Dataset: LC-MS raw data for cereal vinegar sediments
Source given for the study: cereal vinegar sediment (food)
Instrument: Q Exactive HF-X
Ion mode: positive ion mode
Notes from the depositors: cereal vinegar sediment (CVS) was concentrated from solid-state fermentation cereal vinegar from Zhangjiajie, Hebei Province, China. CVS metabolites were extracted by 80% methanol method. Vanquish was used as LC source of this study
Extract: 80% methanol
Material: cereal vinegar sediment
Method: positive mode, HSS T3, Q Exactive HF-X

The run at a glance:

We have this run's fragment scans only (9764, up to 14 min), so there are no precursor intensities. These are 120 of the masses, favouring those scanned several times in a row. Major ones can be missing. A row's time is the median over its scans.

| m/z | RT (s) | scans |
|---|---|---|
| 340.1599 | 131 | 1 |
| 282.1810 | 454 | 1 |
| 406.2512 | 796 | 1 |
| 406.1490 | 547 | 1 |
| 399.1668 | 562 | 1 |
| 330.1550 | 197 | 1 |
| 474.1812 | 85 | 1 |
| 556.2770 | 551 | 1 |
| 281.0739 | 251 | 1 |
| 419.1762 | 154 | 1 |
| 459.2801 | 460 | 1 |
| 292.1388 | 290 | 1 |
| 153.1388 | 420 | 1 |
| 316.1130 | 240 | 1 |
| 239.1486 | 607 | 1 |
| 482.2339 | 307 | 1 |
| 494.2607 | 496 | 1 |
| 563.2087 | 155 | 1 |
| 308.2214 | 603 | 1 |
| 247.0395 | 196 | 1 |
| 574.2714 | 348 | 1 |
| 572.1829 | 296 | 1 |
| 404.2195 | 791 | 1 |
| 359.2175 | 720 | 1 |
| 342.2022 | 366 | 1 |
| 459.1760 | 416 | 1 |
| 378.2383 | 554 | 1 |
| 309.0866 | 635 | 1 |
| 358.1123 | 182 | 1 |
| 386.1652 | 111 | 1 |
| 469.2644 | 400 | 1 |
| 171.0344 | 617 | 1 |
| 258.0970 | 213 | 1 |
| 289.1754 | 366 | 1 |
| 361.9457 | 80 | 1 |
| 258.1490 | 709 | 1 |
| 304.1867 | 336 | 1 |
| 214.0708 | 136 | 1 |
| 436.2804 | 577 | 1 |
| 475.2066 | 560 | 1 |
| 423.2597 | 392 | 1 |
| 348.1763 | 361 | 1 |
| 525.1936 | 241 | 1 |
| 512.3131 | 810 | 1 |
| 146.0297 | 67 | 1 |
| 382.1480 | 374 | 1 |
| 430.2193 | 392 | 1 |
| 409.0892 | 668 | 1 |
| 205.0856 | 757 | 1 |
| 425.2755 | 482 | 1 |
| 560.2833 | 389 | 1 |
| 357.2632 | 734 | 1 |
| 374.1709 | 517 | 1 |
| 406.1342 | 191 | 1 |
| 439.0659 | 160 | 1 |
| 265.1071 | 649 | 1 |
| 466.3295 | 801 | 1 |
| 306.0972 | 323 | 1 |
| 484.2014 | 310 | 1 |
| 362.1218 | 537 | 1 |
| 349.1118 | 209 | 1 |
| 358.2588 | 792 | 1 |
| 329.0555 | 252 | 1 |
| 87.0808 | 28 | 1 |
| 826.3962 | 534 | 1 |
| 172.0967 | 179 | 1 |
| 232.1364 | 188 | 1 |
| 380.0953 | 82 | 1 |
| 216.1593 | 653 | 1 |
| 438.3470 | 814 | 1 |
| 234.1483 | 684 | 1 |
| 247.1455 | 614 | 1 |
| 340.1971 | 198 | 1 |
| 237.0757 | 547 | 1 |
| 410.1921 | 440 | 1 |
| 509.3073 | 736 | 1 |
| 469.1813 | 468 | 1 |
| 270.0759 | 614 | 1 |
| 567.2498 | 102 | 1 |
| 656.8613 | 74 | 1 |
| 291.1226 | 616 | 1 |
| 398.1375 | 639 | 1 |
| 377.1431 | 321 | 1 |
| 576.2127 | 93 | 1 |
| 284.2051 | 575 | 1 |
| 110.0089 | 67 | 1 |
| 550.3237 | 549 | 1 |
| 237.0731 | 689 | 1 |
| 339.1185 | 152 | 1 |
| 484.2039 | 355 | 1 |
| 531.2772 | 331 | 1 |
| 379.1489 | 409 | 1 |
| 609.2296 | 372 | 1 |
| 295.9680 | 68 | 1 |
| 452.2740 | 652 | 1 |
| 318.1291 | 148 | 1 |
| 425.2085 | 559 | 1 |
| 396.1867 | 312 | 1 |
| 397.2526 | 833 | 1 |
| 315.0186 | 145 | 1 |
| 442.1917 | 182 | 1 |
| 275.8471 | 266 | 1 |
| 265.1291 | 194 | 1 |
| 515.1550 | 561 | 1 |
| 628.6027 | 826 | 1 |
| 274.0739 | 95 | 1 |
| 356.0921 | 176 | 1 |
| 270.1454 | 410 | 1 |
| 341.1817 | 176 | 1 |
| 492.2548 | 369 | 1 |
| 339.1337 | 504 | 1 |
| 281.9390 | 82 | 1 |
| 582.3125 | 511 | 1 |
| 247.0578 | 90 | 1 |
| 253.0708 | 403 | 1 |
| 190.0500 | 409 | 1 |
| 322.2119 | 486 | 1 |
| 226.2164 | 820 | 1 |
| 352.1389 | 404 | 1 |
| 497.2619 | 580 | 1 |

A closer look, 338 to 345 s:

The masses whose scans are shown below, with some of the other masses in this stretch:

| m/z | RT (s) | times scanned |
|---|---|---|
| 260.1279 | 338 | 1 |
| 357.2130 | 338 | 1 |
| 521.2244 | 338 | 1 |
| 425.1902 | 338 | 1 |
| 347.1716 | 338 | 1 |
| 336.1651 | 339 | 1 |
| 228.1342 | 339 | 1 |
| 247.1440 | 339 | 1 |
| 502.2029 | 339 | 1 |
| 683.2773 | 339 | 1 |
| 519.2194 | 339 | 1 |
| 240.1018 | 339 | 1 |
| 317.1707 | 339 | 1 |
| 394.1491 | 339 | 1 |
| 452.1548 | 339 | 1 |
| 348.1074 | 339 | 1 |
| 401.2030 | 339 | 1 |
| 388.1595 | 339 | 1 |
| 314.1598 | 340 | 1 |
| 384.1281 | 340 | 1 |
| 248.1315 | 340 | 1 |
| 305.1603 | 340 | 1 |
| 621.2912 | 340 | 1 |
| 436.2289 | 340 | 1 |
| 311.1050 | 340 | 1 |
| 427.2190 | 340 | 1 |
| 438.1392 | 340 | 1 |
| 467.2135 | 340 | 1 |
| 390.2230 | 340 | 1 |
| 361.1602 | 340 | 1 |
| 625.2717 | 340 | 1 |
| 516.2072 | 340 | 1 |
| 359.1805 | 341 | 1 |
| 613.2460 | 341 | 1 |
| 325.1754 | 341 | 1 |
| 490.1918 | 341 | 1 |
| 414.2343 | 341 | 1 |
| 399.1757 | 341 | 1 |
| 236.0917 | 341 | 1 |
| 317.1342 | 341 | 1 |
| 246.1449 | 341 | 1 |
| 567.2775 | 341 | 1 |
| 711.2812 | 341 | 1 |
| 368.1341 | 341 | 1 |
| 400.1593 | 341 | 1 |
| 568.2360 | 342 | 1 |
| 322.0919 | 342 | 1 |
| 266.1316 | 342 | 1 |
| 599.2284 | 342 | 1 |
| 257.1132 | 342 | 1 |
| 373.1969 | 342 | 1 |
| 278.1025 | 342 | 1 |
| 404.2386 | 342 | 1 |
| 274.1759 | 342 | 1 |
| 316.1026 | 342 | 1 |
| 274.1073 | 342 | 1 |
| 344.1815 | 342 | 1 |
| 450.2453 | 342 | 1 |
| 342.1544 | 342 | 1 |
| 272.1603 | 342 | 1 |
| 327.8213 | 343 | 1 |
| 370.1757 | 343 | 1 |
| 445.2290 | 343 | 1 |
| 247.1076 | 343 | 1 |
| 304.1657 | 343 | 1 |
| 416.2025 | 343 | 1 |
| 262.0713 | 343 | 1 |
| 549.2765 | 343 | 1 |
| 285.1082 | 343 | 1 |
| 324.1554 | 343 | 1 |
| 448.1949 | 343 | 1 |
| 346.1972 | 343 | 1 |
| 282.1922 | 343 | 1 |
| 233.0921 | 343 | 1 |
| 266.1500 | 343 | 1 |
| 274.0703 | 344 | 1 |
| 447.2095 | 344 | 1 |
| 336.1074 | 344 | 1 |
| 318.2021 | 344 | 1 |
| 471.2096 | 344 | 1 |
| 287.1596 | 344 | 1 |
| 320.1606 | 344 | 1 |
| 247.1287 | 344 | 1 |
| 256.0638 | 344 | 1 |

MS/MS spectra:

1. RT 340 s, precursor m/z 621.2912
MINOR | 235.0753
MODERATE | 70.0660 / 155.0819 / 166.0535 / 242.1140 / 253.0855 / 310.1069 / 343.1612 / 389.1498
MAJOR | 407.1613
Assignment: Small ions: 155.0819 C7H11N2O2+, 70.0660 C4H8N+. Often a marker: 70.0660 (proline immonium); isomers are possible.

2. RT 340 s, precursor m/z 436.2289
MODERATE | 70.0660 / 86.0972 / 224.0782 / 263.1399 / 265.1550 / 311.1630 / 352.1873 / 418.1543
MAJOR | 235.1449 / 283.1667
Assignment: Small ions: 86.0972 C5H12N+, 70.0660 C4H8N+. Often a marker: 86.0972 (leucine or isoleucine immonium), 70.0660 (proline immonium); isomers are possible.

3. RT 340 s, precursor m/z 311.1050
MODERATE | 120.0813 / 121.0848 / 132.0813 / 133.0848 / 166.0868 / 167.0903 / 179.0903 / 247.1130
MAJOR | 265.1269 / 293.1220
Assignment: Small ions: 132.0813 C9H10N+, 120.0813 C8H10N+. Often a marker: 120.0813 (phenylalanine immonium); isomers are possible.

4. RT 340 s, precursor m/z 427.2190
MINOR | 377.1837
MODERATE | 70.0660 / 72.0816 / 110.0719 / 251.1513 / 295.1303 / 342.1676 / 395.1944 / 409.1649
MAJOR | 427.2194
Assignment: Ion formula probably C19H31N4O7+. This ion alone may not settle the call.
Annotated peaks:
- 427.2194 C19H31N4O7+ (precursor)
- 395.1944 C18H27N4O6+ (loss of CH4O)
- 377.1837 C18H25N4O5+
- 342.1676 C15H24N3O6+ (loss of C4H7NO)
- 295.1303 C14H19N2O5+
- 251.1513 C12H19N4O2+
- 110.0719 C5H8N3+
- 72.0816 C4H10N+
- 70.0660 C4H8N+

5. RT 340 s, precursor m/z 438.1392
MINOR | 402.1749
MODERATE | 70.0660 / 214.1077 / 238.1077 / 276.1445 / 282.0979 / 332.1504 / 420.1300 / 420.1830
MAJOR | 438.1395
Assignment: Ion formula probably C20H24NO10+.
Annotated peaks:
- 438.1395 C20H24NO10+ (precursor)
- 420.1300 C20H22NO9+ (loss of H2O)
- 332.1504 C18H22NO5+
- 282.0979 C13H16NO6+
- 238.1077 C12H16NO4+
- 214.1077 C10H16NO4+
- 70.0660 C4H8N+

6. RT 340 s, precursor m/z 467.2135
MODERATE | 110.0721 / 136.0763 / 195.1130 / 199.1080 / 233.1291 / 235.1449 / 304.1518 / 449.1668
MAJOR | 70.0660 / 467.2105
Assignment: Formula candidates: C21H31N4O8+, score 0.25. Small ions: 136.0763 C8H10NO+, 110.0721 C5H8N3+, 70.0660 C4H8N+. Often a marker: 136.0763 (tyrosine immonium), 70.0660 (proline immonium); isomers are possible.

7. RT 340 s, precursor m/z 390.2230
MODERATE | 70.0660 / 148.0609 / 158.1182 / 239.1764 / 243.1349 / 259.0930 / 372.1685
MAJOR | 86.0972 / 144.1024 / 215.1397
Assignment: Formula candidates: C17H32N3O7+, score 0.31. Small ions: 158.1182 C8H16NO2+, 148.0609 C5H10NO4+, 144.1024 C7H14NO2+, 86.0972 C5H12N+, 70.0660 C4H8N+. Often a marker: 86.0972 (leucine or isoleucine immonium); isomers are possible.

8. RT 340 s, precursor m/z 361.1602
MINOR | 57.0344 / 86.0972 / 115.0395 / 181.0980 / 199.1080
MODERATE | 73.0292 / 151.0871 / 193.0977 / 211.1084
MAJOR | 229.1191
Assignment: Ion formula probably C15H25N2O8+.
Annotated peaks:
- 229.1191 C10H17N2O4+
- 211.1084 C10H15N2O3+
- 199.1080 C9H15N2O3+
- 193.0977 C10H13N2O2+
- 181.0980 C9H13N2O2+
- 151.0871 C8H11N2O+
- 115.0395 C5H7O3+
- 73.0292 C3H5O2+
- 57.0344 C3H5O+

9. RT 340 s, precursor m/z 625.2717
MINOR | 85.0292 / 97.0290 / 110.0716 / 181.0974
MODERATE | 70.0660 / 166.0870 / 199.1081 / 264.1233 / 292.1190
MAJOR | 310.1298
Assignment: Small ions: 110.0716 C5H8N3+, 97.0290 C5H5O2+, 85.0292 C4H5O2+.

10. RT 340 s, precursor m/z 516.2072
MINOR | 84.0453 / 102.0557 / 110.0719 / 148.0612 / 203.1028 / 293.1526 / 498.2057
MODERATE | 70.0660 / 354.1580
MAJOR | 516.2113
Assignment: Small ions: 148.0612 C5H10NO4+, 110.0719 C5H8N3+, 102.0557 C4H8NO2+, 84.0453 C4H6NO+, 70.0660 C4H8N+. Often a marker: 110.0719 (histidine immonium), 84.0453 (glutamate or glutamine fragment), 70.0660 (proline immonium); isomers are possible.

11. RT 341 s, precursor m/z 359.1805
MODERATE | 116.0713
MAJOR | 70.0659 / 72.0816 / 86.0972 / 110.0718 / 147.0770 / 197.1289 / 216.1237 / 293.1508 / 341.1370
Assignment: Mass differences fit C6H10O5 to 197.1289. Small ions: 147.0770 C5H11N2O3+, 116.0713 C5H10NO2+, 110.0718 C5H8N3+, 86.0972 C5H12N+, 72.0816 C4H10N+, 70.0659 C4H8N+. Often a marker: 110.0718 (histidine immonium), 86.0972 (leucine or isoleucine immonium), 70.0659 (proline immonium); isomers are possible.

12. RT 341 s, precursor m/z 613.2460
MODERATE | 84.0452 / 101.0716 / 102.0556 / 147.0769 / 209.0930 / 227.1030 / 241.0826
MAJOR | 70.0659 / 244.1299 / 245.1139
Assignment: Small ions: 147.0769 C5H11N2O3+, 102.0556 C4H8NO2+, 101.0716 C4H9N2O+, 84.0452 C4H6NO+, 70.0659 C4H8N+. Often a marker: 84.0452 (glutamate or glutamine fragment), 70.0659 (proline immonium); isomers are possible.

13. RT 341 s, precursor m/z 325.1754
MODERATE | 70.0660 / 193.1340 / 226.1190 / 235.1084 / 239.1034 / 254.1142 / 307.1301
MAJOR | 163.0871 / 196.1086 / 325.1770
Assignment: The ion is C16H25N2O5+. This ion alone may not settle the call.
Annotated peaks:
- 325.1770 C16H25N2O5+ (precursor)
- 239.1034 C11H15N2O4+ (loss of C5H10O)
- 235.1084 C12H15N2O3+ (loss of C4H10O2)
- 193.1340 C11H17N2O+
- 163.0871 C9H11N2O+
- 70.0660 C4H8N+

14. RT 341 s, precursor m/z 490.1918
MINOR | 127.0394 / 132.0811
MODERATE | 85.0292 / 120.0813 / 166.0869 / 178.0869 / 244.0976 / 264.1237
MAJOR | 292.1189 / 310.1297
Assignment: The ion is C21H32NO12+. Likely class: Carboxylic acids and derivatives.
Annotated peaks:
- 310.1297 C15H20NO6+
- 292.1189 C15H18NO5+
- 264.1237 C14H18NO4+
- 244.0976 C14H14NO3+
- 178.0869 C10H12NO2+
- 166.0869 C9H12NO2+
- 132.0811 C9H10N+
- 127.0394 C6H7O3+
- 120.0813 C8H10N+
- 85.0292 C4H5O2+

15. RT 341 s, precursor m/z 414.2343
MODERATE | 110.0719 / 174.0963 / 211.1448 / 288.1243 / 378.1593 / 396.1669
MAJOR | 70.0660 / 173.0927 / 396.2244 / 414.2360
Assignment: C18H32N5O6+; most likely C18H31N5O6 as [M+H]+. No structure assigned.
Annotated peaks:
- 414.2360 C18H32N5O6+ (precursor)
- 288.1243 C16H18NO4+
- 211.1448 C11H19N2O2+
- 173.0927 C7H13N2O3+
- 110.0719 C5H8N3+
- 70.0660 C4H8N+

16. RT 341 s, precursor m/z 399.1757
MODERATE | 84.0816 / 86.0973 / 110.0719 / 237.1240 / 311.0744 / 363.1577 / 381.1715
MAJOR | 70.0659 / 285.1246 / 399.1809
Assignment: Mass differences fit C6H10O5 to 237.1240. Small ions: 110.0719 C5H8N3+, 86.0973 C5H12N+, 84.0816 C5H10N+, 70.0659 C4H8N+. Often a marker: 110.0719 (histidine immonium), 86.0973 (leucine or isoleucine immonium), 84.0816 (lysine or pipecolate immonium); isomers are possible.

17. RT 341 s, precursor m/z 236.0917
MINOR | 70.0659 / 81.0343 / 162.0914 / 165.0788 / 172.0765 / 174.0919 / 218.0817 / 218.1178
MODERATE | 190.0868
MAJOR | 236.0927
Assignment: The ion is C12H14NO4+.
Annotated peaks:
- 236.0927 C12H14NO4+ (precursor)
- 218.0817 C12H12NO3+ (loss of H2O)
- 190.0868 C11H12NO2+ (loss of CH2O2)
- 81.0343 C5H5O+
- 70.0659 C4H8N+

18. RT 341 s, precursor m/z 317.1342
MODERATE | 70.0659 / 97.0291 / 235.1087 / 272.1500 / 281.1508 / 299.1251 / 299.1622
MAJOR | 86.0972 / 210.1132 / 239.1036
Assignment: Ion formula probably C13H21N2O7+.
Annotated peaks:
- 299.1251 C13H19N2O6+ (loss of H2O)
- 239.1036 C11H15N2O4+ (loss of C2H6O3)
- 235.1087 C12H15N2O3+
- 210.1132 C11H16NO3+
- 97.0291 C5H5O2+
- 86.0972 C5H12N+
- 70.0659 C4H8N+

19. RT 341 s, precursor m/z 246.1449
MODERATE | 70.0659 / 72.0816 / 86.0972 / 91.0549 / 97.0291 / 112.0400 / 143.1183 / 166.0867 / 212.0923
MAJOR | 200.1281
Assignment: Ion formula probably C10H20N3O4+.
Annotated peaks:
- 166.0867 C9H12NO2+
- 143.1183 C7H15N2O+
- 112.0400 C5H6NO2+
- 97.0291 C5H5O2+
- 91.0549 C7H7+
- 86.0972 C5H12N+
- 72.0816 C4H10N+
- 70.0659 C4H8N+

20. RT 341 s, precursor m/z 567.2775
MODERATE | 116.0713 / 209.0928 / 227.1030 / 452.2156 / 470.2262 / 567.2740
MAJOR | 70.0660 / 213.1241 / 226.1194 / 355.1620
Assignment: Small ions: 116.0713 C5H10NO2+, 70.0660 C4H8N+. Often a marker: 70.0660 (proline immonium); isomers are possible.

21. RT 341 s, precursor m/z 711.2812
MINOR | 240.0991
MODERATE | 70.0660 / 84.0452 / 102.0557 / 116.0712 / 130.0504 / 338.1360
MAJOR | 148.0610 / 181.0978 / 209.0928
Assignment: Small ions: 148.0610 C5H10NO4+, 130.0504 C5H8NO3+, 116.0712 C5H10NO2+, 102.0557 C4H8NO2+, 84.0452 C4H6NO+, 70.0660 C4H8N+. Often a marker: 70.0660 (proline immonium); isomers are possible.

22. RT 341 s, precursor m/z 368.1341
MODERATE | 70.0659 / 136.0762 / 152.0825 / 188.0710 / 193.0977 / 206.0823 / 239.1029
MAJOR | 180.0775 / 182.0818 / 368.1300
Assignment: Mass differences fit C6H10O5 to 206.0823, C6H12O6 to 188.0710. Small ions: 152.0825 C7H10N3O+, 136.0762 C8H10NO+, 70.0659 C4H8N+. Often a marker: 136.0762 (tyrosine immonium), 70.0659 (proline immonium); isomers are possible.

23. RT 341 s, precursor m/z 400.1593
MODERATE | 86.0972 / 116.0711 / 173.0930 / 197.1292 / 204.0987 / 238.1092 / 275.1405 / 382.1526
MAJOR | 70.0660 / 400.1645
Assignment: Small ions: 173.0930 C7H13N2O3+, 116.0711 C5H10NO2+, 86.0972 C5H12N+, 70.0660 C4H8N+. Often a marker: 86.0972 (leucine or isoleucine immonium), 70.0660 (proline immonium); isomers are possible.

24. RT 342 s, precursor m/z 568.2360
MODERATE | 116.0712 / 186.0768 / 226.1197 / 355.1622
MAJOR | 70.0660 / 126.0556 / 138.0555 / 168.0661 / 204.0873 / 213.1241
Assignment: C22H38N3O14+; most likely C22H37N3O14 as [M+H]+. No structure assigned. Likely class: Organooxygen compounds.
Annotated peaks:
- 355.1622 C14H27O10+
- 226.1197 C10H16N3O3+
- 213.1241 C10H17N2O3+
- 204.0873 C8H14NO5+
- 186.0768 C8H12NO4+
- 168.0661 C8H10NO3+
- 138.0555 C7H8NO2+
- 126.0556 C6H8NO2+
- 116.0712 C5H10NO2+
- 70.0660 C4H8N+

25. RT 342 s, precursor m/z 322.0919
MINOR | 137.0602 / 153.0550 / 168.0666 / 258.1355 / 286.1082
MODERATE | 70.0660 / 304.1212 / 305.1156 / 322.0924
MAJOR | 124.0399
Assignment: Ion formula probably C15H16NO7+.
Annotated peaks:
- 322.0924 C15H16NO7+ (precursor)
- 168.0666 C8H10NO3+
- 153.0550 C8H9O3+
- 137.0602 C8H9O2+
- 124.0399 C6H6NO2+
- 70.0660 C4H8N+

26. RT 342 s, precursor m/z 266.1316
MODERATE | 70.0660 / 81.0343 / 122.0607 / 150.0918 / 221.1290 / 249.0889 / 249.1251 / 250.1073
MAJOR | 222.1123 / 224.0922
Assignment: Small ions: 150.0918 C9H12NO+, 122.0607 C7H8NO+, 81.0343 C5H5O+, 70.0660 C4H8N+. Often a marker: 70.0660 (proline immonium); isomers are possible.

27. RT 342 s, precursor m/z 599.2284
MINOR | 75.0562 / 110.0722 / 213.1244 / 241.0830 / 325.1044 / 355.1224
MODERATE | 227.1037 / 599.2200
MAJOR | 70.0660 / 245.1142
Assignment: Formula candidates: C36H31N4O5+, score 0.08. Small ions: 110.0722 C5H8N3+, 75.0562 C2H7N2O+, 70.0660 C4H8N+. Often a marker: 70.0660 (proline immonium); isomers are possible.

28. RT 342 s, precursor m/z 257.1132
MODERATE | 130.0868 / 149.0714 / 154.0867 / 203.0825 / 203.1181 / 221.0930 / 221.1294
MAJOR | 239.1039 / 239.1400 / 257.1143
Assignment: Ion formula probably C11H17N2O5+.
Annotated peaks:
- 257.1143 C11H17N2O5+ (precursor)
- 239.1039 C11H15N2O4+ (loss of H2O)
- 221.0930 C11H13N2O3+ (loss of 2 H2O)
- 203.0825 C11H11N2O2+ (loss of 3 H2O)
- 154.0867 C8H12NO2+
- 149.0714 C8H9N2O+
- 130.0868 C6H12NO2+
Ranked candidates for C11H16N2O5 [M+H]+:
- Cn1cc(C2CC(O)C(CO)O2)c(=O)n(C)c1=O 0.15
- something else 0.85

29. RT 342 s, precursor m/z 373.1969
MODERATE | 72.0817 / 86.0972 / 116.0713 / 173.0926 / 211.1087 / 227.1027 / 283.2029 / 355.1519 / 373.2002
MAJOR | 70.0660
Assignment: Ion formula probably C17H29N2O7+. This ion alone may not settle the call.
Annotated peaks:
- 373.2002 C17H29N2O7+ (precursor)
- 283.2029 C15H27N2O3+ (loss of C2H2O4)
- 227.1027 C10H15N2O4+
- 211.1087 C10H15N2O3+
- 173.0926 C7H13N2O3+
- 116.0713 C5H10NO2+
- 86.0972 C5H12N+
- 72.0817 C4H10N+
- 70.0660 C4H8N+

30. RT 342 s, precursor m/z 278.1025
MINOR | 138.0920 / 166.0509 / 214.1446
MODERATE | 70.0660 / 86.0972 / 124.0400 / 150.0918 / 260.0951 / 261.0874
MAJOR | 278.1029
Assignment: Formula only (level 4): C14H15NO5, [M+H]+.
Annotated peaks:
- 278.1029 C14H16NO5+ (precursor)
- 166.0509 C8H8NO3+
- 150.0918 C9H12NO+
- 138.0920 C8H12NO+
- 124.0400 C6H6NO2+
- 70.0660 C4H8N+

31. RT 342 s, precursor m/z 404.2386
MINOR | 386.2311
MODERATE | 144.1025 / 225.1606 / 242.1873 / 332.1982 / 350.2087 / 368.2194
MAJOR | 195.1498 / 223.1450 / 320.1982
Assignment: C18H34N3O7+; most likely C18H33N3O7 as [M+H]+. No structure assigned. Likely class: Carboxylic acids and derivatives.
Annotated peaks:
- 386.2311 C18H32N3O6+ (loss of H2O)
- 368.2194 C18H30N3O5+ (loss of 2 H2O)
- 350.2087 C18H28N3O4+ (loss of 3 H2O)
- 332.1982 C18H26N3O3+
- 320.1982 C17H26N3O3+
- 242.1873 C12H24N3O2+
- 225.1606 C12H21N2O2+
- 223.1450 C12H19N2O2+
- 195.1498 C11H19N2O+
- 144.1025 C7H14NO2+

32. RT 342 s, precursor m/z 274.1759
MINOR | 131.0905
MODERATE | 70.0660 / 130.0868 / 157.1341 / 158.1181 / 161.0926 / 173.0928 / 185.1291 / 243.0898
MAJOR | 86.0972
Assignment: C12H24N3O4+; most likely C12H23N3O4 as [M+H]+. No structure assigned.
Annotated peaks:
- 185.1291 C9H17N2O2+ (loss of C3H7NO2)
- 173.0928 C7H13N2O3+
- 161.0926 C6H13N2O3+
- 158.1181 C8H16NO2+
- 157.1341 C8H17N2O+
- 130.0868 C6H12NO2+
- 86.0972 C5H12N+
- 70.0660 C4H8N+

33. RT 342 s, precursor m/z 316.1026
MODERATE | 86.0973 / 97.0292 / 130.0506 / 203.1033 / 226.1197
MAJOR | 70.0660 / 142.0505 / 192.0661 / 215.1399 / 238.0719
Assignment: The ion is C13H18NO8+.
Annotated peaks:
- 238.0719 C11H12NO5+ (loss of C2H6O3)
- 192.0661 C10H10NO3+
- 142.0505 C6H8NO3+
- 130.0506 C5H8NO3+
- 97.0292 C5H5O2+
- 86.0973 C5H12N+
- 70.0660 C4H8N+

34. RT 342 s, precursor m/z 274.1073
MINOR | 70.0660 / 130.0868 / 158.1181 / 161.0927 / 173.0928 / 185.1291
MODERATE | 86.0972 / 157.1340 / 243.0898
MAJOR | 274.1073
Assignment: Ion formula probably C15H16NO4+. This ion alone may not settle the call.

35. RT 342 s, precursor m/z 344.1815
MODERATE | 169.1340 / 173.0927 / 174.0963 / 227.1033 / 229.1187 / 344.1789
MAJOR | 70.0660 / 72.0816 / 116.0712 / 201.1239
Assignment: C15H26N3O6+; most likely C15H25N3O6 as [M+H]+. No structure assigned. Likely class: Carboxylic acids and derivatives.
Annotated peaks:
- 229.1187 C10H17N2O4+
- 227.1033 C10H15N2O4+
- 201.1239 C9H17N2O3+
- 173.0927 C7H13N2O3+
- 169.1340 C9H17N2O+
- 116.0712 C5H10NO2+
- 72.0816 C4H10N+
- 70.0660 C4H8N+
Ranked candidates for C15H25N3O6 [M+H]+:
- Val-Glu-Pro, CC(C)C(N)C(=O)NC(CCC(=O)O)C(=O)N1CCCC1C(=O)O 0.38
- Glu-Val-Pro, CC(C)C(NC(=O)C(N)CCC(=O)O)C(=O)N1CCCC1C(=O)O 0.11
- something else 0.51

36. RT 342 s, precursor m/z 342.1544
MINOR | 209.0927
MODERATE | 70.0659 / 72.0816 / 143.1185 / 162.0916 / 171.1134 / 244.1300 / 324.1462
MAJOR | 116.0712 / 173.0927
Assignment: Mass differences fit H2O to 324.1462, C6H12O6 to 162.0916. Small ions: 173.0927 C7H13N2O3+, 171.1134 C8H15N2O2+, 143.1185 C7H15N2O+, 116.0712 C5H10NO2+, 72.0816 C4H10N+, 70.0659 C4H8N+. Often a marker: 70.0659 (proline immonium); isomers are possible.

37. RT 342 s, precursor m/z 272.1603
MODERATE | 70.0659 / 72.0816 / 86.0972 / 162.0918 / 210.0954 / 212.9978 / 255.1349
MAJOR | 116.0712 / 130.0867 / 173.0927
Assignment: The ion is C12H22N3O4+.
Annotated peaks:
- 255.1349 C12H19N2O4+ (loss of NH3)
- 173.0927 C7H13N2O3+ (loss of C5H9NO)
- 162.0918 C10H12NO+
- 130.0867 C6H12NO2+
- 116.0712 C5H10NO2+
- 86.0972 C5H12N+
- 72.0816 C4H10N+
- 70.0659 C4H8N+

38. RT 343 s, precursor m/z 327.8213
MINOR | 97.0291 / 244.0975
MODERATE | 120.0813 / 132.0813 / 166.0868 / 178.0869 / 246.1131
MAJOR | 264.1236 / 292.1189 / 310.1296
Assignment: Small ions: 120.0813 C8H10N+, 97.0291 C5H5O2+. Often a marker: 120.0813 (phenylalanine immonium); isomers are possible.

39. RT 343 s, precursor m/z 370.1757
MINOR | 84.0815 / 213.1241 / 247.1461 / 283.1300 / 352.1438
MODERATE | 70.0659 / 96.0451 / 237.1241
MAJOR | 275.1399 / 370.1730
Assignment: Formula candidates: C20H24N3O4+, score 0.78. Top candidate: [M+H]+ of C20H23N3O4. Under C20H24N3O4+: assigned ions: 275.1399 C15H19N2O3+, 247.1461 C14H19N2O2+, 237.1241 C12H17N2O3+, 213.1241 C10H17N2O3+, 96.0451 C5H6NO+, 84.0815 C5H10N+, 70.0659 C4H8N+.

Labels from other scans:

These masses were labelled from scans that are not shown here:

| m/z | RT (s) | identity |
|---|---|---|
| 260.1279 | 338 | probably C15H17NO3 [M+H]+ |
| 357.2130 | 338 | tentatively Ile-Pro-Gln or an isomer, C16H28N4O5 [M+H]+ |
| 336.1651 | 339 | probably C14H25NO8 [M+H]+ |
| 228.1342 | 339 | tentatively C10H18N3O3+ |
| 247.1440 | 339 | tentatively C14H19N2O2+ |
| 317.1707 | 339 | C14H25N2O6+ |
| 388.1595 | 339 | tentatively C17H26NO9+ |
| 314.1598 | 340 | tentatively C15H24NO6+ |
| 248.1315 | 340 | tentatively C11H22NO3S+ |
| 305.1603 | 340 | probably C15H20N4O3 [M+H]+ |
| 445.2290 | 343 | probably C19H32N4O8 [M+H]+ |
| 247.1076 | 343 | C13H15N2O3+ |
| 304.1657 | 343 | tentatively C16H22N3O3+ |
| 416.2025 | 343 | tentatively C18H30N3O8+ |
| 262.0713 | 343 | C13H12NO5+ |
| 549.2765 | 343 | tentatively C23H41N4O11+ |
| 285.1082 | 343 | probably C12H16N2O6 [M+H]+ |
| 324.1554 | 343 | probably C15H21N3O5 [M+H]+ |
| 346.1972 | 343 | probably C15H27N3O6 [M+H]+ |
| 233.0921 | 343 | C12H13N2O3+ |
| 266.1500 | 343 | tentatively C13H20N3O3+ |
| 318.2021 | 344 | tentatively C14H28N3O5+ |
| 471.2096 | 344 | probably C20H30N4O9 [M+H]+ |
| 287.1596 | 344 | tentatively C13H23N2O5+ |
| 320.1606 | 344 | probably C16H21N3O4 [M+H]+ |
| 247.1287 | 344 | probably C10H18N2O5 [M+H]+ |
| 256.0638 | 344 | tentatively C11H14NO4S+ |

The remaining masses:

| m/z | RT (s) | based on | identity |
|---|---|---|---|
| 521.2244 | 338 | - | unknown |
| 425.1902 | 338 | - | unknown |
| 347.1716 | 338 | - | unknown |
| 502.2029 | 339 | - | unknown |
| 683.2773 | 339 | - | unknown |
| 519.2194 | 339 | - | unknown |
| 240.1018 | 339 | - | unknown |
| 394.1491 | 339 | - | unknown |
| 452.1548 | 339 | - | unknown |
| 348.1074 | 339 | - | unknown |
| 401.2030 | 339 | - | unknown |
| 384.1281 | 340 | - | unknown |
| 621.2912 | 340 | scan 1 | unknown |
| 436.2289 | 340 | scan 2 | unknown |
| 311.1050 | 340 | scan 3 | unknown |
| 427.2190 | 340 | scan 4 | tentatively C19H31N4O7+ |
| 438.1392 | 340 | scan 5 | tentatively C20H24NO10+ |
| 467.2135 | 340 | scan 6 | unknown |
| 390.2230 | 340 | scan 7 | unknown |
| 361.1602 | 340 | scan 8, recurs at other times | tentatively C15H25N2O8+ (perhaps background, or a peak's tail) |
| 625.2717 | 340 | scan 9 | unknown |
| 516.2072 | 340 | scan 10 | unknown |
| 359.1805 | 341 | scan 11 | unknown |
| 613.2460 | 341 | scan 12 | unknown |
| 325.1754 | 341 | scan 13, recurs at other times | probably C16H25N2O5+ (perhaps background, or a peak's tail) |
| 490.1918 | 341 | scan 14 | C21H32NO12+ |
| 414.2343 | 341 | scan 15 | probably C18H31N5O6 [M+H]+ |
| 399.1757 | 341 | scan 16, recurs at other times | unknown (perhaps background, or a peak's tail) |
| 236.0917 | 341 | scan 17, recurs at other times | C12H14NO4+ (perhaps background, or a peak's tail) |
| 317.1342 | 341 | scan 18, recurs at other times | tentatively C13H21N2O7+ (perhaps background, or a peak's tail) |
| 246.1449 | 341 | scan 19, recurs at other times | tentatively C10H20N3O4+ (perhaps background, or a peak's tail) |
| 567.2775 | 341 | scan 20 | unknown |
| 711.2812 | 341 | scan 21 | unknown |
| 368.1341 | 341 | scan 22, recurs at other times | unknown (perhaps background, or a peak's tail) |
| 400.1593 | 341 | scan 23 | unknown |
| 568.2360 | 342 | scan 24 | probably C22H37N3O14 [M+H]+ |
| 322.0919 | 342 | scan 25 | tentatively C15H16NO7+ |
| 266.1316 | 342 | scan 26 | unknown |
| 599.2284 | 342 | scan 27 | unknown |
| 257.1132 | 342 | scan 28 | tentatively C11H17N2O5+ |
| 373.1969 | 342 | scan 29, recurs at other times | tentatively C17H29N2O7+ (perhaps background, or a peak's tail) |
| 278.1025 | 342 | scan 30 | probably C14H15NO5 [M+H]+ |
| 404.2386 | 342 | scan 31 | probably C18H33N3O7 [M+H]+ |
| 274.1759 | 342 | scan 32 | probably C12H23N3O4 [M+H]+ |
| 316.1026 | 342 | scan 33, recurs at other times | C13H18NO8+ (perhaps background, or a peak's tail) |
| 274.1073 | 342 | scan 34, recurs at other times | tentatively C15H16NO4+ (perhaps background, or a peak's tail) |
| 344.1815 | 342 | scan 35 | probably C15H25N3O6 [M+H]+ |
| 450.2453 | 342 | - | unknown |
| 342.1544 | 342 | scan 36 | unknown |
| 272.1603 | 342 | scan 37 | C12H22N3O4+ |
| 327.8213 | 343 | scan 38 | unknown |
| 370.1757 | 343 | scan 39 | unknown |
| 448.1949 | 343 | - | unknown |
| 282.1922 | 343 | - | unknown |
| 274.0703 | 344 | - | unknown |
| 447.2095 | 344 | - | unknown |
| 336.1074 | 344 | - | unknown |